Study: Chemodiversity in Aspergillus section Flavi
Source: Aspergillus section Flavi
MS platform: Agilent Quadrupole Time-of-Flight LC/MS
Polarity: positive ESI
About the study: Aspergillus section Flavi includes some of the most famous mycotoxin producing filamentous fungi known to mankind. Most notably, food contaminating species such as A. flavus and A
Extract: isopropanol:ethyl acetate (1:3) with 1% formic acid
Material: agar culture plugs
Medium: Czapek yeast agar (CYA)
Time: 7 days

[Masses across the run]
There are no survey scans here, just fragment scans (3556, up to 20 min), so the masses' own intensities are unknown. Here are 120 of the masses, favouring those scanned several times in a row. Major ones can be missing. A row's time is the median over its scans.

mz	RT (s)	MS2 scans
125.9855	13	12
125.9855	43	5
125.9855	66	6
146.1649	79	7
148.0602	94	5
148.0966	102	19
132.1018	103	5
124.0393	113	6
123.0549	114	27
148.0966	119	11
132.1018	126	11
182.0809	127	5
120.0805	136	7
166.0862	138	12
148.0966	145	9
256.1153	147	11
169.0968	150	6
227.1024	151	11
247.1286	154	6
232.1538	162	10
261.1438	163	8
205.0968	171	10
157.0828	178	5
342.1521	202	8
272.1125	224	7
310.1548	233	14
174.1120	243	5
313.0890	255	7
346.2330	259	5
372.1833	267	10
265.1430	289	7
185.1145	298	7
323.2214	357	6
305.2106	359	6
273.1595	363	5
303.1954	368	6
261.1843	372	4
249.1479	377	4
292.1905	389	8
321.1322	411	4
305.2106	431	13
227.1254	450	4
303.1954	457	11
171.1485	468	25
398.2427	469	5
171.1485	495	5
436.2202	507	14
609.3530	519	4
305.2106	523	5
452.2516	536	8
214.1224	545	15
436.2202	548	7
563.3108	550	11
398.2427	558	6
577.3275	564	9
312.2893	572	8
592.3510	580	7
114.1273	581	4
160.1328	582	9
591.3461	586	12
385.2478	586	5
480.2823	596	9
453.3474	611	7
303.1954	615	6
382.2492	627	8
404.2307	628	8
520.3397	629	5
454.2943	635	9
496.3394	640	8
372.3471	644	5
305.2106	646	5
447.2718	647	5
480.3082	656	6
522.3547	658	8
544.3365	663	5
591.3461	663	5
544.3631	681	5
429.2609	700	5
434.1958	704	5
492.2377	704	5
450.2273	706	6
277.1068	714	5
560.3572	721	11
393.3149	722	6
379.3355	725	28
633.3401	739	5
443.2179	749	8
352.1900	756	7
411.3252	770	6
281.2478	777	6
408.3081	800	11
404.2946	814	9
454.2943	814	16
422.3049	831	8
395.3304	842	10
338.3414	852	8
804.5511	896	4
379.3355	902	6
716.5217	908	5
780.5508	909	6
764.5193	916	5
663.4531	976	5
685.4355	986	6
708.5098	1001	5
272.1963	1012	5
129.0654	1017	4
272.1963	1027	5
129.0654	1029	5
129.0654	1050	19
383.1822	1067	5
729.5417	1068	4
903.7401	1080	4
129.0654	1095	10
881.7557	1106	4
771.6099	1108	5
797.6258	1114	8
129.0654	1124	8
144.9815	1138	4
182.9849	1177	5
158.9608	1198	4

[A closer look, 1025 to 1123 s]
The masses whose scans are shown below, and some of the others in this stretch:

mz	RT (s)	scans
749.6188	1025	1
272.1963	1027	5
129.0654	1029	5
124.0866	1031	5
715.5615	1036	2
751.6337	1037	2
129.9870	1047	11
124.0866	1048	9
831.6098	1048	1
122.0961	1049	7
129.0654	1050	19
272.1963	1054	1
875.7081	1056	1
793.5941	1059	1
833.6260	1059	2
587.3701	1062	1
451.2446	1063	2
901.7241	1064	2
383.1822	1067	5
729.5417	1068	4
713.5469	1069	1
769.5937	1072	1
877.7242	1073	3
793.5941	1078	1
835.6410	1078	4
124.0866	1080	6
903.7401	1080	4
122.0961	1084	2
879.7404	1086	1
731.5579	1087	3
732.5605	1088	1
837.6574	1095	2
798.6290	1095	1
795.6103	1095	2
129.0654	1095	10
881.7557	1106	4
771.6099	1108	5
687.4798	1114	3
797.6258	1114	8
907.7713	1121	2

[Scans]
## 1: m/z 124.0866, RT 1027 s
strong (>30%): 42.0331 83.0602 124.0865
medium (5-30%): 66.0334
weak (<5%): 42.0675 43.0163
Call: The ion is C6H10N3+.
Assigned peaks:
  42.0331 C2H4N+ (C4H6N2 lost)
  66.0334 C4H4N+ (C2H6N2 lost)
  83.0602 C4H7N2+ (C2H3N lost)
  124.0865 C6H10N3+ (precursor)

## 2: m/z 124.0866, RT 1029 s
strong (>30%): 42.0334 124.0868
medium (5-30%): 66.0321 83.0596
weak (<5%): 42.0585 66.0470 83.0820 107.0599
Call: The ion is C6H10N3+.
Assigned peaks:
  42.0334 C2H4N+ (C4H6N2 lost)
  83.0596 C4H7N2+ (C2H3N lost)
  107.0599 C6H7N2+ (NH3 lost)
  124.0868 C6H10N3+ (precursor)

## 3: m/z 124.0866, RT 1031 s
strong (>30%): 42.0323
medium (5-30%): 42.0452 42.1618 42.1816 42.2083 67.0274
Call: Best ion formula, uncertain: C6H10N3+. Some main peaks are unassigned, so the spectrum may be mixed.

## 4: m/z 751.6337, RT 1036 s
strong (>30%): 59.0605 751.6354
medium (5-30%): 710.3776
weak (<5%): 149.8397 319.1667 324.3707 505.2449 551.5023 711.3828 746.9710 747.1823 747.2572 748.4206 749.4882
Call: Low-mass fragments fit 59.0605 C2H7N2+. Ranked ion formulas (unconfirmed): C48H83N2O4+ 0.08.

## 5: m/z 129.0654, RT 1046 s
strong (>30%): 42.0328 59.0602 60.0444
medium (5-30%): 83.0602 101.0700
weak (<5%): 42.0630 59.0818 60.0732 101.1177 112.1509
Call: The ion is C5H9N2O2+.
Assigned peaks:
  42.0328 C2H4N+ (C3H5NO2 lost)
  59.0602 C2H7N2+ (C3H2O2 lost)
  60.0444 C2H6NO+ (C3H3NO lost)
  83.0602 C4H7N2+ (CH2O2 lost)
  101.0700 C4H9N2O+ (CO lost)

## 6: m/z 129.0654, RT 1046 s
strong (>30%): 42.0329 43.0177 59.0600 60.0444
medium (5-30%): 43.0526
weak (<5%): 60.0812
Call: The ion is C5H9N2O2+.
Assigned peaks:
  42.0329 C2H4N+ (C3H5NO2 lost)
  43.0177 C2H3O+ (C3H6N2O lost)
  59.0600 C2H7N2+ (C3H2O2 lost)
  60.0444 C2H6NO+ (C3H3NO lost)

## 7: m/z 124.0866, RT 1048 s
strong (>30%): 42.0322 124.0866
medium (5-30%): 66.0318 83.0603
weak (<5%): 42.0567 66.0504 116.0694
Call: The ion is C6H10N3+. A better scan would help confirm this.

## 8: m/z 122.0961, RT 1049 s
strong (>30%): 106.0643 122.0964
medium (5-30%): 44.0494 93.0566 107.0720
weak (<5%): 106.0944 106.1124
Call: Ion C8H12N+, likely [M+H]+ of C8H11N; structure open.
Ranked candidates for C8H11N [M+H]+:
  N,N-Dimethylaniline, CN(C)c1ccccc1 (0.47)
  5-Ethyl-2-methylpyridine, CCc1ccc(C)nc1 (0.04)
  something else (0.49)
Assigned peaks:
  44.0494 C2H6N+ (C6H6 lost)
  93.0566 C6H7N+•
  106.0643 C7H8N+ (CH4 lost)
  107.0720 C7H9N+•
  122.0964 C8H12N+ (precursor)

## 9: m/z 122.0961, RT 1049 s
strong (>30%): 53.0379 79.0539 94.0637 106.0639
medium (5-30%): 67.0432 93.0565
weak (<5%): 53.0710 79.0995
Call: The ion is C8H12N+.
Assigned peaks:
  53.0379 C4H5+ (C4H7N lost)
  79.0539 C6H7+ (C2H5N lost)
  93.0565 C6H7N+•

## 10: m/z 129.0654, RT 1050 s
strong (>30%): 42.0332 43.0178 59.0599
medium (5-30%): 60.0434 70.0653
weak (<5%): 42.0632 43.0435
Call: The ion is C5H9N2O2+.
Assigned peaks:
  42.0332 C2H4N+ (C3H5NO2 lost)
  43.0178 C2H3O+ (C3H6N2O lost)
  59.0599 C2H7N2+ (C3H2O2 lost)
  60.0434 C2H6NO+ (C3H3NO lost)
  70.0653 C4H8N+ (CHNO2 lost)

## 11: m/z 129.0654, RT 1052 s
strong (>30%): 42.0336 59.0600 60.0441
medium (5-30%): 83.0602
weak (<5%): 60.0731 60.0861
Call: The ion is C5H9N2O2+.
Assigned peaks:
  42.0336 C2H4N+ (C3H5NO2 lost)
  59.0600 C2H7N2+ (C3H2O2 lost)
  60.0441 C2H6NO+ (C3H3NO lost)
  83.0602 C4H7N2+ (CH2O2 lost)

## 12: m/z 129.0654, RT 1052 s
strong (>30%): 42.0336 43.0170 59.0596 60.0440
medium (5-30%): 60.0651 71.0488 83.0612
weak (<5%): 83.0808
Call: The ion is C5H9N2O2+.
Assigned peaks:
  42.0336 C2H4N+ (C3H5NO2 lost)
  43.0170 C2H3O+ (C3H6N2O lost)
  59.0596 C2H7N2+ (C3H2O2 lost)
  60.0440 C2H6NO+ (C3H3NO lost)
  71.0488 C4H7O+ (CH2N2O lost)

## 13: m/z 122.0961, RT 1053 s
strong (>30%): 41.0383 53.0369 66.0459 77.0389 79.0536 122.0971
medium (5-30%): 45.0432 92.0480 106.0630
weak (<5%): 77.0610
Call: The ion is C8H12N+. Class: Pyridines and derivatives.
Assigned peaks:
  41.0383 C3H5+ (C5H7N lost)
  77.0389 C6H5+ (C2H7N lost)
  79.0536 C6H7+ (C2H5N lost)
  122.0971 C8H12N+ (precursor)

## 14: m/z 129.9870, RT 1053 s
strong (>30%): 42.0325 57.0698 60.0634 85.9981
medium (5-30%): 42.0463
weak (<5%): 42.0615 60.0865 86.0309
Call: Mass differences fit CO2 to 85.9981.

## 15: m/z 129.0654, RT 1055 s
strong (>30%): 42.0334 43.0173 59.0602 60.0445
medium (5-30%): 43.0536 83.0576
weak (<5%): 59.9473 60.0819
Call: The ion is C5H9N2O2+.
Assigned peaks:
  42.0334 C2H4N+ (C3H5NO2 lost)
  43.0173 C2H3O+ (C3H6N2O lost)
  43.0536 C3H7+ (C2H2N2O2 lost)
  59.0602 C2H7N2+ (C3H2O2 lost)
  60.0445 C2H6NO+ (C3H3NO lost)

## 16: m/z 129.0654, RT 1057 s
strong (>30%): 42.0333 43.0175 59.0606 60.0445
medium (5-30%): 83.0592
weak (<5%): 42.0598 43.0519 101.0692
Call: The ion is C5H9N2O2+.
Assigned peaks:
  42.0333 C2H4N+ (C3H5NO2 lost)
  43.0175 C2H3O+ (C3H6N2O lost)
  59.0606 C2H7N2+ (C3H2O2 lost)
  60.0445 C2H6NO+ (C3H3NO lost)
  83.0592 C4H7N2+ (CH2O2 lost)

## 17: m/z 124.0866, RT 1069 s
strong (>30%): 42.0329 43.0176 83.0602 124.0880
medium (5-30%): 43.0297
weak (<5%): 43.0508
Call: The ion is C6H10N3+. Class: Organonitrogen compounds.
Assigned peaks:
  42.0329 C2H4N+ (C4H6N2 lost)
  83.0602 C4H7N2+ (C2H3N lost)
  124.0880 C6H10N3+ (precursor)

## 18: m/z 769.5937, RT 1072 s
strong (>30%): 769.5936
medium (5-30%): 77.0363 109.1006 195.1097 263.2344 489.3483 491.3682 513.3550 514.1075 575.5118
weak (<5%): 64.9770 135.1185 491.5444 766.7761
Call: Best ion formula, uncertain: C46H82NaO7+. A better scan would help confirm this.

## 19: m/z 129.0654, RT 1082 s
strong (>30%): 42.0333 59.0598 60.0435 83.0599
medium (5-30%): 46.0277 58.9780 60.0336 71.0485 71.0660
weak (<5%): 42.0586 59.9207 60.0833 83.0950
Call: The ion is C5H9N2O2+.
Assigned peaks:
  42.0333 C2H4N+ (C3H5NO2 lost)
  46.0277 CH4NO+ (C4H5NO lost)
  59.0598 C2H7N2+ (C3H2O2 lost)
  60.0435 C2H6NO+ (C3H3NO lost)
  71.0485 C4H7O+ (CH2N2O lost)
  83.0599 C4H7N2+ (CH2O2 lost)

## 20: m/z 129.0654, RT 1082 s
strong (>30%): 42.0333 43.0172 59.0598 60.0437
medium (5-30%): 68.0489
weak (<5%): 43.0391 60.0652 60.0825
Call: The ion is C5H9N2O2+.
Assigned peaks:
  42.0333 C2H4N+ (C3H5NO2 lost)
  43.0172 C2H3O+ (C3H6N2O lost)
  59.0598 C2H7N2+ (C3H2O2 lost)
  60.0437 C2H6NO+ (C3H3NO lost)
  68.0489 C4H6N+ (CH3NO2 lost)

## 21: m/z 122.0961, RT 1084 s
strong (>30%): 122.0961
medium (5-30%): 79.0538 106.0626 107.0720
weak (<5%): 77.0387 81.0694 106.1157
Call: Ion C8H12N+, likely [M+H]+ of C8H11N; structure open. Class: Pyridines and derivatives.
Ranked candidates for C8H11N [M+H]+:
  2,4,6-Trimethylpyridine, Cc1cc(C)nc(C)c1 (0.48)
  2,3,6-trimethylpyridine, Cc1ccc(C)c(C)n1 (0.06)
  something else (0.46)
Assigned peaks:
  77.0387 C6H5+ (C2H7N lost)
  79.0538 C6H7+ (C2H5N lost)
  81.0694 C6H9+ (C2H3N lost)
  107.0720 C7H9N+•
  122.0961 C8H12N+ (precursor)

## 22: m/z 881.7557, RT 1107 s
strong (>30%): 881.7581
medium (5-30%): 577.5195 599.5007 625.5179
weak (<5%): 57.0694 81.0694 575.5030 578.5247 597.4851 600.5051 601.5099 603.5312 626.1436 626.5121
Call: Ion C55H102NaO6+, likely [M+Na]+ of C55H102O6; structure open. Class: Glycerolipids.
Assigned peaks:
  57.0694 C4H9+
  81.0694 C6H9+
  575.5030 C37H67O4+
  577.5195 C37H69O4+
  597.4851 C37H66NaO4+
  881.7581 C55H102NaO6+ (precursor)

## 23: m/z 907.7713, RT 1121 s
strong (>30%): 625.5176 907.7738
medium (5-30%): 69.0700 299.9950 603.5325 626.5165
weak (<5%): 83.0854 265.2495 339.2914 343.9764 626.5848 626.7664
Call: Best ion formula, uncertain: C57H104NaO6+.
Assigned peaks:
  69.0700 C5H9+
  83.0854 C6H11+
  265.2495 C16H34NaO+
  625.5176 C41H69O4+
  907.7738 C57H104NaO6+ (precursor)

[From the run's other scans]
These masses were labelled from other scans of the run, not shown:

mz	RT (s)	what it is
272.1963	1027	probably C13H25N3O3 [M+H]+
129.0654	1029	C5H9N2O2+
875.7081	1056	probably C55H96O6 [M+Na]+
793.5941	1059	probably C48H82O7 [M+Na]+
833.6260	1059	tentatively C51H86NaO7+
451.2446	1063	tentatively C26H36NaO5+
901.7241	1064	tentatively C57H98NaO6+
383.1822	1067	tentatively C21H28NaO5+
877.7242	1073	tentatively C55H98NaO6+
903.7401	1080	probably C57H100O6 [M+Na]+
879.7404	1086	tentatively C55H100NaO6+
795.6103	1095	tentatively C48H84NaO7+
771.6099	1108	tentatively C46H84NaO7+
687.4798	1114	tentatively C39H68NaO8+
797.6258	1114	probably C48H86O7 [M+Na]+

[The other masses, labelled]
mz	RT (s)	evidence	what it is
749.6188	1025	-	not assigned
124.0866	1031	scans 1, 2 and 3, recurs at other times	C6H10N3+ (perhaps background, or a peak's tail)
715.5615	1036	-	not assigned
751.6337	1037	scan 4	not assigned
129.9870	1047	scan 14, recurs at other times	not assigned (perhaps background, or a peak's tail)
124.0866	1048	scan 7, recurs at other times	probably C6H10N3+ (perhaps background, or a peak's tail)
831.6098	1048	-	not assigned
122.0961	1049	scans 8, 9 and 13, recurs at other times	probably C8H11N [M+H]+ (perhaps background, or a peak's tail)
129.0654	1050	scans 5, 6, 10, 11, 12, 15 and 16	C5H9N2O2+
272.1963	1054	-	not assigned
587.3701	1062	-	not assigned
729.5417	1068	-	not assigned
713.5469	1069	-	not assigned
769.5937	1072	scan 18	tentatively C46H82NaO7+
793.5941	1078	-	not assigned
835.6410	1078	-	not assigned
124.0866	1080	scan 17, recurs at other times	C6H10N3+ (perhaps background, or a peak's tail)
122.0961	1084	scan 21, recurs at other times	probably C8H11N [M+H]+ (perhaps background, or a peak's tail)
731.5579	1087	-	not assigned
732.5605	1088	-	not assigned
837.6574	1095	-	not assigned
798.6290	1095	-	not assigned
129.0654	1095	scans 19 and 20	C5H9N2O2+
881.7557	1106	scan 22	probably C55H102O6 [M+Na]+
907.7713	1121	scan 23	tentatively C57H104NaO6+